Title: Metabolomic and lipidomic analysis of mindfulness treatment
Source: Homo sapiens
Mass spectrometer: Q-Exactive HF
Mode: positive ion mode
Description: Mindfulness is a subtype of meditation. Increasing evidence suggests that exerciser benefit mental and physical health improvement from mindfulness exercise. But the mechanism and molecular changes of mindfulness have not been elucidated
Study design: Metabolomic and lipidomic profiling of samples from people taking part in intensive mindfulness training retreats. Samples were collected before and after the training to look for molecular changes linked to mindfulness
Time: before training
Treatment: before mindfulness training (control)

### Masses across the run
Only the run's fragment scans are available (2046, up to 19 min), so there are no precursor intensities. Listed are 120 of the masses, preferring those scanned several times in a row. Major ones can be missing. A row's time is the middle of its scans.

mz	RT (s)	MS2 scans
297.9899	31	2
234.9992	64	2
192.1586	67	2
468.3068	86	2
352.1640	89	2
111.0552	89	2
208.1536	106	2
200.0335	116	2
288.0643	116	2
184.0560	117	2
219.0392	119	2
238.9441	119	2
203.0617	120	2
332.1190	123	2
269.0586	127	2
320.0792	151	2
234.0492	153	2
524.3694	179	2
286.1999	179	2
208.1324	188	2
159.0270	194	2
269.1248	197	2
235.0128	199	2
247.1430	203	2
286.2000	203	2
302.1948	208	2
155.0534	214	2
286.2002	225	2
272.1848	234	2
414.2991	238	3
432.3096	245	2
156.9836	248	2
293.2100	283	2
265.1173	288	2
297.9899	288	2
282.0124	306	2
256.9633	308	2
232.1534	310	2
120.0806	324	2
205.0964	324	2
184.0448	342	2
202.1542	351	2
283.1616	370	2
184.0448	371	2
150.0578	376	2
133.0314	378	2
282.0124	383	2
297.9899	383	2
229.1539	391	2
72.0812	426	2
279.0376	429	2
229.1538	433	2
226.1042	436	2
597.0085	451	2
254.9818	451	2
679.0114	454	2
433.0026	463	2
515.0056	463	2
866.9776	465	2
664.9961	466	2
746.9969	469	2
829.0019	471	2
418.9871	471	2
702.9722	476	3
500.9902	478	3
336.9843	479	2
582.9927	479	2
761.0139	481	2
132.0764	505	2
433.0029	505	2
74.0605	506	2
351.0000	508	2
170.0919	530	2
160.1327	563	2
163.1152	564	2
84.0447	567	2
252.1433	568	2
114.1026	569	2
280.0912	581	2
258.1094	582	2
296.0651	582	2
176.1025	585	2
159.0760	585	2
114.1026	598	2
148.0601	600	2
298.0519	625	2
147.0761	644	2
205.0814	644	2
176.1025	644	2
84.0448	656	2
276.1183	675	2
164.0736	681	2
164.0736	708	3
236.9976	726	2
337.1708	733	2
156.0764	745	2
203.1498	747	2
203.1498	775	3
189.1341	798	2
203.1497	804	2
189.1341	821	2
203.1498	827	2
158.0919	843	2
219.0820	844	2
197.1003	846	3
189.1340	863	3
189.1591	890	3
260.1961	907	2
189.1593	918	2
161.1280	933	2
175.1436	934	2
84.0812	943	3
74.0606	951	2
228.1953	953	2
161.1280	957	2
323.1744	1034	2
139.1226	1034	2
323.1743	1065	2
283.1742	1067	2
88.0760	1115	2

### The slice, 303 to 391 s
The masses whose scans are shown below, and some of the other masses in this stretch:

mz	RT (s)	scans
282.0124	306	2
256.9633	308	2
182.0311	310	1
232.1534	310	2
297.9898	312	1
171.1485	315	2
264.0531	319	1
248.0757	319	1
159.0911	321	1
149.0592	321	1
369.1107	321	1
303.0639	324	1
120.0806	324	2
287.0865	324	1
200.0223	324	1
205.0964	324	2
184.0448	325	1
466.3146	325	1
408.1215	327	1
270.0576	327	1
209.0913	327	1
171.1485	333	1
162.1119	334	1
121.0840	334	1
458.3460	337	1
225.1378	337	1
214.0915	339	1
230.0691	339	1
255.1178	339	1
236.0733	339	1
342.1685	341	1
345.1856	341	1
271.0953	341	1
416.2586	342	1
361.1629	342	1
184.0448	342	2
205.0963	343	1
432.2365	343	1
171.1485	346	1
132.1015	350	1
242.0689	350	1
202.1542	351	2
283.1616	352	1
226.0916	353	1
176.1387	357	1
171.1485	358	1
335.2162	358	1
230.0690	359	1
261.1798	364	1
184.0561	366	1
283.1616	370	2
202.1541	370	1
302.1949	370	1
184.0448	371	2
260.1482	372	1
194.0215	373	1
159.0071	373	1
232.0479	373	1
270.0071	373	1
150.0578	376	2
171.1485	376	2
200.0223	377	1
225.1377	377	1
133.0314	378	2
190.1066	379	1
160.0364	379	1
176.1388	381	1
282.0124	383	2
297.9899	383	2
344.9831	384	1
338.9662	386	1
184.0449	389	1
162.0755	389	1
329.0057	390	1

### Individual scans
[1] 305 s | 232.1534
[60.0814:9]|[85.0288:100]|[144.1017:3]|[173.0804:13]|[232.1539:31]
The ion is C11H22NO4+. (p = 1.00). Class: Fatty Acyls.
Peaks:
60.0814 C3H10N+ (loss of C8H12O4)
85.0288 C4H5O2+ (loss of C7H17NO2)
173.0804 C8H13O4+ (loss of C3H9N)
232.1539 precursor

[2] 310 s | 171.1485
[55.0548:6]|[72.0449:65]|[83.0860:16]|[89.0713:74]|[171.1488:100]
Ion C9H19N2O+, likely [M+H]+ of C9H18N2O; structure open. (p = 0.91).
Ranked candidates for C9H18N2O [M+H]+:
3-Cyclohexyl-1,1-dimethylurea, CN(C)C(=O)NC1CCCCC1, p=28%
not listed, p=72%
Peaks:
55.0548 C4H7+ (loss of C5H12N2O)
72.0449 C3H6NO+ (loss of C6H13N)
83.0860 C6H11+ (loss of C3H8N2O)
89.0713 C3H9N2O+ (loss of C6H10)
171.1488 precursor

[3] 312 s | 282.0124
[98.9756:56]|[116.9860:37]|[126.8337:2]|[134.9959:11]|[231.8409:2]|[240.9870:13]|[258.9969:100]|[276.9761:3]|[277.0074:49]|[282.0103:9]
Reads as calcium adduct ion (CaC6H12NO9+). (p = 0.74)

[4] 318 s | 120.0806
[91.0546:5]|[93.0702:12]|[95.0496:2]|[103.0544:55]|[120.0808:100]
The ion is C8H10N+. (p = 1.00).
Peaks:
91.0546 C7H7+ (loss of CH3N)
93.0702 C7H9+ (loss of HCN)
103.0544 C8H7+ (loss of NH3)
120.0808 precursor

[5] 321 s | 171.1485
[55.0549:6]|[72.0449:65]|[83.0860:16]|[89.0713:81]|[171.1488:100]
Ion C9H19N2O+, likely [M+H]+ of C9H18N2O; structure open. (p = 0.91).
Ranked candidates for C9H18N2O [M+H]+:
3-Cyclohexyl-1,1-dimethylurea, CN(C)C(=O)NC1CCCCC1, p=28%
not listed, p=72%
Peaks:
55.0549 C4H7+ (loss of C5H12N2O)
72.0449 C3H6NO+ (loss of C6H13N)
83.0860 C6H11+ (loss of C3H8N2O)
89.0713 C3H9N2O+ (loss of C6H10)
171.1488 precursor

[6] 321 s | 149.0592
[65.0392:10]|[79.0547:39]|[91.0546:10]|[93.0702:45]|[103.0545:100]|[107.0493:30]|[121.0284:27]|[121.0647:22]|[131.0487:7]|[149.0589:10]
The ion is C9H9O2+. (p = 1.00).
Peaks:
65.0392 C5H5+ (loss of C4H4O2)
79.0547 C6H7+ (loss of C3H2O2)
91.0546 C7H7+ (loss of C2H2O2)
93.0702 C7H9+ (loss of C2O2)
103.0545 C8H7+ (loss of CH2O2)
107.0493 C7H7O+ (loss of C2H2O)
121.0284 C7H5O2+ (loss of C2H4)
121.0647 C8H9O+ (loss of CO)
131.0487 C9H7O+ (loss of H2O)
149.0589 precursor

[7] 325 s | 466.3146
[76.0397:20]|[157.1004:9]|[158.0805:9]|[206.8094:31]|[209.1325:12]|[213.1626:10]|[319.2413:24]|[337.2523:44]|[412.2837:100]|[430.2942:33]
Neutral formula C26H43NO6 ([M+H]+); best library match glycocholic acid, SMILES C12CC(O)CCC1(C)C1CC(O)C3(C)C(C(C)CCC(=O)NCC(=O)O)CCC3C1C(O)C2.
Peaks:
76.0397 C2H6NO2+
158.0805 C7H12NO3+ (piece *C(C)CCC(=O)NCC(=O)O)
209.1325 C16H17+
319.2413 C24H31+
337.2523 C24H33O+
412.2837 C26H38NO3+ (loss of 3 H2O)
430.2942 C26H40NO4+ (loss of 2 H2O)

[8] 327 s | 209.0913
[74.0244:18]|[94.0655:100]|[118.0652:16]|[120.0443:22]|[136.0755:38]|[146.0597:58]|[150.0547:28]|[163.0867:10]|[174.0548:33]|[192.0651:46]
Level 2: Kynurenine | C10H12N2O3 | [M+H]+ | Nc1ccccc1C(=O)CC(N)C(=O)O.
Peaks:
74.0244 C2H4NO2+ (loss of C8H9NO)
94.0655 C6H8N+ (piece *c1ccccc1N)
118.0652 C8H8N+ (loss of C2H5NO3)
120.0443 C7H6NO+ (piece *C(=O)c1ccccc1N)
136.0755 C8H10NO+ (piece *CC(=O)c1ccccc1N)
146.0597 C9H8NO+ (loss of CH5NO2)
150.0547 C8H8NO2+ (loss of C2H5NO)
163.0867 C9H11N2O+ (loss of CH2O2)
174.0548 C10H8NO2+ (loss of H2O + NH3)
192.0651 C10H10NO3+ (loss of NH3)

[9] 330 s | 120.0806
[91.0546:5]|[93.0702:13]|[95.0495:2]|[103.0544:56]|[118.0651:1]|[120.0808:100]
The ion is C8H10N+. (p = 1.00). Class: Organonitrogen compounds.
Peaks:
91.0546 C7H7+ (loss of CH3N)
93.0702 C7H9+ (loss of HCN)
103.0544 C8H7+ (loss of NH3)
120.0808 precursor

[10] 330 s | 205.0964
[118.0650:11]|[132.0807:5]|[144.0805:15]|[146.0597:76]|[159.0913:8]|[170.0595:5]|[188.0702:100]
Tryptophan, C11H12N2O2, [M+H]+, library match (level 2). SMILES NC(Cc1c[nH]c2ccccc12)C(=O)O Ambiguous: O=C(O)CNCc1c[nH]c2ccccc12 fits too. Compound class: Organoheterocyclic compounds / Indoles and derivatives.
Peaks:
118.0650 C8H8N+ (loss of C3H5NO2)
132.0807 C9H10N+ (loss of C2H3NO2)
144.0805 C10H10N+ (loss of CH3NO2)
146.0597 C9H8NO+ (loss of C2H5NO)
159.0913 C10H11N2+ (loss of CH2O2)
170.0595 C11H8NO+ (loss of H2O + NH3)
188.0702 C11H10NO2+ (loss of NH3)

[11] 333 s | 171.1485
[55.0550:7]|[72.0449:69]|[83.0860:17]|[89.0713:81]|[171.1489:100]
Ion C9H19N2O+, likely [M+H]+ of C9H18N2O; structure open. (p = 0.91).
Ranked candidates for C9H18N2O [M+H]+:
3-Cyclohexyl-1,1-dimethylurea, CN(C)C(=O)NC1CCCCC1, p=28%
not listed, p=72%
Peaks:
55.0550 C4H7+ (loss of C5H12N2O)
72.0449 C3H6NO+ (loss of C6H13N)
83.0860 C6H11+ (loss of C3H8N2O)
89.0713 C3H9N2O+ (loss of C6H10)
171.1489 precursor

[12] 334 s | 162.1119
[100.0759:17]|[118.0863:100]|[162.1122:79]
The ion is C7H16NO3+. (p = 0.99).
Peaks:
100.0759 C5H10NO+ (loss of C2H6O2)
118.0863 C5H12NO2+ (loss of C2H4O)
162.1122 precursor

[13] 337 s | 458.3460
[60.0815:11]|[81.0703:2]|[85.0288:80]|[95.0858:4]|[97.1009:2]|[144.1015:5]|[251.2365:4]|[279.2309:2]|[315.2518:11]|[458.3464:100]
Lipid: CAR 18:1;O2 (C25H47NO6, [M+H]+). Only the carbons, unsaturation and extra oxygens of the chain are known.
Peaks:
60.0815 C3H10N+
85.0288 C4H5O2+
95.0858 C7H11+
144.1015 C7H14NO2+
251.2365 C17H31O+
315.2518 C18H35O4+ (loss of C7H13NO2)
458.3464 precursor

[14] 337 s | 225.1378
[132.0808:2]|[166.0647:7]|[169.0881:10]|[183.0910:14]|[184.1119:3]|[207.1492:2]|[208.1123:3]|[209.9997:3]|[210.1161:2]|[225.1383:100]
Ion C15H17N2+, likely [M+H]+ of C15H16N2; structure open. (p = 0.87).
Peaks:
132.0808 C9H10N+ (loss of C6H7N)
166.0647 C12H8N+ (loss of C3H9N)
169.0881 C12H11N+•
183.0910 C12H11N2+ (loss of C3H6)
184.1119 C13H14N+ (loss of C2H3N)
208.1123 C15H14N+ (loss of NH3)
210.1161 C14H14N2+•
225.1383 precursor

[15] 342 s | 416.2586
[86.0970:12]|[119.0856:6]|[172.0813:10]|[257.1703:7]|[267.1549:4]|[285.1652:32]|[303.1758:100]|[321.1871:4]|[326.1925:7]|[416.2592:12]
Low-mass fragments fit 119.0856 C9H11+, 86.0970 C5H12N+.

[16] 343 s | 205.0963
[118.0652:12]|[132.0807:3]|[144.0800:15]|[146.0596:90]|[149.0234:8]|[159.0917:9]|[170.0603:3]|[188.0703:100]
Level 2: Tryptophan | C11H12N2O2 | [M+H]+ | NC(Cc1c[nH]c2ccccc12)C(=O)O Could also be O=C(O)CNCc1c[nH]c2ccccc12. Belongs to Indoles and derivatives.
Peaks:
118.0652 C8H8N+ (loss of C3H5NO2)
132.0807 C9H10N+ (loss of C2H3NO2)
144.0800 C10H10N+ (loss of CH3NO2)
146.0596 C9H8NO+ (loss of C2H5NO)
159.0917 C10H11N2+ (loss of CH2O2)
170.0603 C11H8NO+ (loss of H2O + NH3)
188.0703 C11H10NO2+ (loss of NH3)

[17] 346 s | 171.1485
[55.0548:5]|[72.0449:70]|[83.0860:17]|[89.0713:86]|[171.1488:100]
Ion C9H19N2O+, likely [M+H]+ of C9H18N2O; structure open. (p = 0.91).
Ranked candidates for C9H18N2O [M+H]+:
3-Cyclohexyl-1,1-dimethylurea, CN(C)C(=O)NC1CCCCC1, p=28%
not listed, p=72%
Peaks:
55.0548 C4H7+ (loss of C5H12N2O)
72.0449 C3H6NO+ (loss of C6H13N)
83.0860 C6H11+ (loss of C3H8N2O)
89.0713 C3H9N2O+ (loss of C6H10)
171.1488 precursor

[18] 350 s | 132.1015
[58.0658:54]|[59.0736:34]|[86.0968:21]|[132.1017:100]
The ion is C6H14NO2+. (p = 1.00).
Ranked candidates for C6H13NO2 [M+H]+:
Alanine betaine, CC(C(=O)[O-])[N+](C)(C)C, p=27%
not listed, p=73%
Peaks:
58.0658 C3H8N+ (loss of C3H6O2)
86.0968 C5H12N+ (loss of CH2O2)
132.1017 precursor

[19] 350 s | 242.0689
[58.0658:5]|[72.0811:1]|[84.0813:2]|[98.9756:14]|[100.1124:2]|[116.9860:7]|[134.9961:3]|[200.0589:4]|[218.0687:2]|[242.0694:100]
Mass differences fit C2H2O to 200.0589. Low-mass fragments fit 100.1124 C6H14N+, 84.0813 C5H10N+, 72.0811 C4H10N+, 58.0658 C3H8N+.

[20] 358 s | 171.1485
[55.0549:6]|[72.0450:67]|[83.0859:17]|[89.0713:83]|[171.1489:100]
Ion C9H19N2O+, likely [M+H]+ of C9H18N2O; structure open. (p = 0.91).
Ranked candidates for C9H18N2O [M+H]+:
3-Cyclohexyl-1,1-dimethylurea, CN(C)C(=O)NC1CCCCC1, p=28%
not listed, p=72%
Peaks:
55.0549 C4H7+ (loss of C5H12N2O)
72.0450 C3H6NO+ (loss of C6H13N)
83.0859 C6H11+ (loss of C3H8N2O)
89.0713 C3H9N2O+ (loss of C6H10)
171.1489 precursor

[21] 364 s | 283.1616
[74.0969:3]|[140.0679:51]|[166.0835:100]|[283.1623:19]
Ion C12H24N2NaO4+, likely [M+Na]+ of C12H24N2O4; structure open. Another ion of the same compound would help confirm this. (p = 0.72).
Peaks:
140.0679 C5H11NNaO2+ (loss of C7H13NO2)
166.0835 C7H13NNaO2+ (loss of C5H11NO2)
283.1623 precursor

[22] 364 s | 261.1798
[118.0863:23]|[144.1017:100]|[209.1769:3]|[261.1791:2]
Ion C12H25N2O4+, likely [M+H]+ of C12H24N2O4; structure open. (p = 0.78). Class: Carboxylic acids and derivatives.
Peaks:
118.0863 C5H12NO2+ (loss of C7H13NO2)
144.1017 C7H14NO2+ (loss of C5H11NO2)
261.1791 precursor

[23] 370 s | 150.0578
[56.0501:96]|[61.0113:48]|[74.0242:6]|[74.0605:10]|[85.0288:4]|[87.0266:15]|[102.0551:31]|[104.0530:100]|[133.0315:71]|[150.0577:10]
Putatively Methionine (C5H11NO2S, [M+H]+): C(CSC)C(N)C(=O)O. Compound class: Organic acids and derivatives / Carboxylic acids and derivatives.
Peaks:
56.0501 C3H6N+ (loss of C2H6O2S)
61.0113 C2H5S+ (loss of C3H7NO2)
74.0242 C2H4NO2+ (loss of C3H8S)
74.0605 C3H8NO+ (loss of C2H4OS)
85.0288 C4H5O2+
87.0266 C4H7S+ (loss of CH5NO2)
102.0551 C4H8NO2+ (loss of CH4S)
104.0530 C4H10NS+ (loss of CH2O2)
133.0315 C5H9O2S+ (loss of NH3)
150.0577 precursor

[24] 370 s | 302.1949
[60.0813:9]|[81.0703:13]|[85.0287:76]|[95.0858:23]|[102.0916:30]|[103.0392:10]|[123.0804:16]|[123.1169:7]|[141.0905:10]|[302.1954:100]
CAR 8:1;O, C15H27NO5, [M+H]+; acylcarnitine by its class-specific fragments.
Peaks:
60.0813 C3H10N+
81.0703 C6H9+
85.0287 C4H5O2+
95.0858 C7H11+
102.0916 C5H12NO+
103.0392 C4H7O3+ (loss of C11H21NO2)
123.0804 C8H11O+ (loss of C7H17NO4)
123.1169 C9H15+ (loss of C6H13NO5)
141.0905 C8H13O2+ (loss of C7H15NO3)
302.1954 precursor

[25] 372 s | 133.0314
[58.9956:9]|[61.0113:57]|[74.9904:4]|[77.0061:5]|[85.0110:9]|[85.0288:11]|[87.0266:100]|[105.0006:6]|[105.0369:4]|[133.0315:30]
Elutes with scan 23, and the two masses fit one molecule, C5H11NO2S, as [M+H]+ there and [M+H-NH3]+ here. So this ion is probably C5H9O2S+.
Peaks:
58.9956 C2H3S+ (loss of C3H6O2)
61.0113 C2H5S+ (loss of C3H4O2)
74.9904 C2H3OS+ (loss of C3H6O)
77.0061 C2H5OS+ (loss of C3H4O)
85.0110 C4H5S+ (loss of CH4O2)
85.0288 C4H5O2+ (loss of CH4S)
87.0266 C4H7S+ (loss of CH2O2)
105.0006 C3H5O2S+ (loss of C2H4)
133.0315 precursor

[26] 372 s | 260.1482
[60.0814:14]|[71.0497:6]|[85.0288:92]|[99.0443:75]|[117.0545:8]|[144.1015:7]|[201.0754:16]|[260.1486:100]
Level 3: CAR 5:1;O | C12H21NO5 | [M+H]+. Only the carbons, unsaturation and extra oxygens of the chain are known.
Peaks:
60.0814 C3H10N+
71.0497 C4H7O+ (loss of C8H15NO4)
85.0288 C4H5O2+ (loss of C8H17NO3)
99.0443 C5H7O2+ (loss of C7H15NO3)
117.0545 C5H9O3+ (loss of C7H13NO2)
144.1015 C7H14NO2+ (loss of C5H8O3)
201.0754 C9H13O5+ (loss of C3H9N)
260.1486 precursor

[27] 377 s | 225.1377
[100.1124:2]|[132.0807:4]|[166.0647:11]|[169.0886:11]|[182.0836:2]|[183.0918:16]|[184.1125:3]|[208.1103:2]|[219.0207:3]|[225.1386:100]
Ion C15H17N2+, likely [M+H]+ of C15H16N2; structure open. (p = 0.88).
Peaks:
132.0807 C9H10N+ (loss of C6H7N)
166.0647 C12H8N+ (loss of C3H9N)
169.0886 C12H11N+•
182.0836 C12H10N2+•
183.0918 C12H11N2+ (loss of C3H6)
184.1125 C13H14N+ (loss of C2H3N)
225.1386 precursor

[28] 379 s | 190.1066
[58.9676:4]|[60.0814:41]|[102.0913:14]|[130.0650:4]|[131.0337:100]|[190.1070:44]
Ion C8H16NO4+, likely [M]+ of C8H16NO4; structure open. (p = 0.71).
Ranked candidates:
C[N+](C)(C)CC(O)CC(=O)C(=O)O as [M]+ (in silico), p=14%
2-formyl-3-hydroxy-4-(trimethylazaniumyl)butanoate, C[N+](C)(C)CC(O)C(C=O)C(=O)[O-] as [M+H]+, p=5%
not listed, p=81%
Peaks:
60.0814 C3H10N+ (loss of C5H6O4)
102.0913 C5H12NO+ (loss of C3H4O3)
131.0337 C5H7O4+ (loss of C3H9N)
190.1070 precursor

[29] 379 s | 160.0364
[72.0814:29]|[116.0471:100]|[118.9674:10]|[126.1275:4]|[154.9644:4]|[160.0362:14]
Ion C7H7NNaO2+, likely [M+Na]+ of C7H7NO2; structure open. (p = 0.96).
Ranked candidates for C7H7NO2 [M+Na]+:
2-Pyridylacetic acid, O=C(O)Cc1ccccn1, p=22%
phenylcarbamic acid, O=C(O)Nc1ccccc1, p=3%
not listed, p=75%
Peaks:
116.0471 C6H7NNa+ (loss of CO2)
160.0362 precursor

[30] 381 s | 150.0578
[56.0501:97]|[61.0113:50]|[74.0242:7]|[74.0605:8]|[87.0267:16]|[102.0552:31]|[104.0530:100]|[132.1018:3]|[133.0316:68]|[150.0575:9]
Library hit: Methionine; C5H11NO2S; [M+H]+; CSCCC(N)C(=O)O.
Peaks:
56.0501 C3H6N+ (loss of C2H6O2S)
61.0113 C2H5S+ (loss of C3H7NO2)
74.0242 C2H4NO2+ (loss of C3H8S)
74.0605 C3H8NO+ (loss of C2H4OS)
87.0267 C4H7S+ (loss of CH5NO2)
102.0552 C4H8NO2+ (loss of CH4S)
104.0530 C4H10NS+ (loss of CH2O2)
133.0316 C5H9O2S+ (loss of NH3)
150.0575 precursor

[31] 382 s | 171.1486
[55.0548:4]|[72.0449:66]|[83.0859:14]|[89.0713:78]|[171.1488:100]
Ion C9H19N2O+, likely [M+H]+ of C9H18N2O; structure open. (p = 0.91).
Ranked candidates for C9H18N2O [M+H]+:
3-Cyclohexyl-1,1-dimethylurea, CN(C)C(=O)NC1CCCCC1, p=28%
not listed, p=72%
Peaks:
55.0548 C4H7+ (loss of C5H12N2O)
72.0449 C3H6NO+ (loss of C6H13N)
83.0859 C6H11+ (loss of C3H8N2O)
89.0713 C3H9N2O+ (loss of C6H10)
171.1488 precursor

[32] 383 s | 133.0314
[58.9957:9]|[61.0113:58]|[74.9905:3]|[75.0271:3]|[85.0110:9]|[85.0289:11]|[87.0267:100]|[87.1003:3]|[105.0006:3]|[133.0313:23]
This mass peaks at the same time as that of scan 23, and together they fit one molecule, C5H11NO2S, as [M+H]+ there and [M+H-NH3]+ here. The ion is then C5H9O2S+.
Peaks:
58.9957 C2H3S+ (loss of C3H6O2)
61.0113 C2H5S+ (loss of C3H4O2)
85.0110 C4H5S+ (loss of CH4O2)
85.0289 C4H5O2+ (loss of CH4S)
87.0267 C4H7S+ (loss of CH2O2)
133.0313 precursor

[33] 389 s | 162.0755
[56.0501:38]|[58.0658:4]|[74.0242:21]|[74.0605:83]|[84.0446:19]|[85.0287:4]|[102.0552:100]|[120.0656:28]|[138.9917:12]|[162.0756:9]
Ion C6H12NO4+, likely [M+H]+ of C6H11NO4; structure open. (p = 0.97). Class: Carboxylic acids and derivatives.
Ranked candidates for C6H11NO4 [M+H]+:
O-Acetyl-L-homoserine, CC(=O)OCCC(N)C(=O)O, p=33%
not listed, p=67%
Peaks:
56.0501 C3H6N+ (loss of C3H6O4)
58.0658 C3H8N+ (loss of C3H4O4)
74.0242 C2H4NO2+ (loss of C4H8O2)
74.0605 C3H8NO+ (loss of C3H4O3)
84.0446 C4H6NO+ (loss of C2H6O3)
85.0287 C4H5O2+ (loss of C2H7NO2)
102.0552 C4H8NO2+ (loss of C2H4O2)
120.0656 C4H10NO3+ (loss of C2H2O)
162.0756 precursor

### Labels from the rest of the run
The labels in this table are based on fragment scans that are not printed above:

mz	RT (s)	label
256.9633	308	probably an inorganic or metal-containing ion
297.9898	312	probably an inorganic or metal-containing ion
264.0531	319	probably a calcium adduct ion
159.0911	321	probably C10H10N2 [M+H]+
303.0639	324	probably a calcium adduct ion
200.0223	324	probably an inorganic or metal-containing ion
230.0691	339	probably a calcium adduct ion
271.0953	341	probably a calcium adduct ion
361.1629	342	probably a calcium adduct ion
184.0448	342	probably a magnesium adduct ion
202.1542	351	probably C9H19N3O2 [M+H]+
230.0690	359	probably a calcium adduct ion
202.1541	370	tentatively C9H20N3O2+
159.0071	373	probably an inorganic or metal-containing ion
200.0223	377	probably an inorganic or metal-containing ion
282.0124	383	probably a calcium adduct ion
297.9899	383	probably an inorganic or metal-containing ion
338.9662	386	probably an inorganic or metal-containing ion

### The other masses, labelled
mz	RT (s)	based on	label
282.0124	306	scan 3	probably a calcium adduct ion
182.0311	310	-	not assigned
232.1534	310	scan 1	C11H22NO4+
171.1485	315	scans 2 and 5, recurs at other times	probably C9H18N2O [M+H]+ (perhaps background, or a peak's tail)
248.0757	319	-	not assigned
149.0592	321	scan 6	C9H9O2+
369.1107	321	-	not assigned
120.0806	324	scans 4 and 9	C8H10N+
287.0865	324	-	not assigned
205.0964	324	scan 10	putatively Tryptophan or an isomer, C11H12N2O2 [M+H]+
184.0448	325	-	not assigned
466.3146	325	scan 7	putatively glycocholic acid, C26H43NO6 [M+H]+
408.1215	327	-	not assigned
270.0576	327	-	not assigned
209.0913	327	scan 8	putatively Kynurenine, C10H12N2O3 [M+H]+
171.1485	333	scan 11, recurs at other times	probably C9H18N2O [M+H]+ (perhaps background, or a peak's tail)
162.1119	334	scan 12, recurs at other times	C7H16NO3+ (perhaps background, or a peak's tail)
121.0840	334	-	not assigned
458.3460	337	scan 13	CAR 18:1;O2, C25H47NO6 [M+H]+
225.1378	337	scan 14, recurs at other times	probably C15H16N2 [M+H]+ (perhaps background, or a peak's tail)
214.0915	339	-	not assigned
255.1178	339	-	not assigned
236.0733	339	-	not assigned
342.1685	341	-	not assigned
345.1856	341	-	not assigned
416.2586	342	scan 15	not assigned
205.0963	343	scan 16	putatively Tryptophan or an isomer, C11H12N2O2 [M+H]+
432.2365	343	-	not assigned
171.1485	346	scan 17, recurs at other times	probably C9H18N2O [M+H]+ (perhaps background, or a peak's tail)
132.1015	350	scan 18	C6H14NO2+
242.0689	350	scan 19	not assigned
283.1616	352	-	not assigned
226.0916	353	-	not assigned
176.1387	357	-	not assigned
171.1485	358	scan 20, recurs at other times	probably C9H18N2O [M+H]+ (perhaps background, or a peak's tail)
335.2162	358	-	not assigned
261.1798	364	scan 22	probably C12H24N2O4 [M+H]+
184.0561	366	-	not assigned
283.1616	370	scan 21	probably C12H24N2O4 [M+Na]+
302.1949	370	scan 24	CAR 8:1;O, C15H27NO5 [M+H]+
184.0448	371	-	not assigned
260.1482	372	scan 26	CAR 5:1;O, C12H21NO5 [M+H]+
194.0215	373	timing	probably [M+2Na-H]+ of the molecule that gives 150.0578 (putatively Methionine)
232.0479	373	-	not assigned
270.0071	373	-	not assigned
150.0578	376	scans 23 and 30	putatively Methionine, C5H11NO2S [M+H]+
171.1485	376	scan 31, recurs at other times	probably C9H18N2O [M+H]+ (perhaps background, or a peak's tail)
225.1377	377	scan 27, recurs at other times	probably C15H16N2 [M+H]+ (perhaps background, or a peak's tail)
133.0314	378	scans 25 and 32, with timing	probably [M+H-NH3]+ of the molecule that gives 150.0578 (putatively Methionine)
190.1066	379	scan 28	probably C8H16NO4 [M]+
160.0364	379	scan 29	probably C7H7NO2 [M+Na]+
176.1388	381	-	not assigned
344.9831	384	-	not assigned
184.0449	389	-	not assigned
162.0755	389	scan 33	probably C6H11NO4 [M+H]+
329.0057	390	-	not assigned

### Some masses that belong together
- At 376 s, 3 masses probably come from one molecule, putatively Methionine (C5H11NO2S): 150.0578 [M+H]+, 194.0215 [M+2Na-H]+ and 133.0314 [M+H-NH3]+.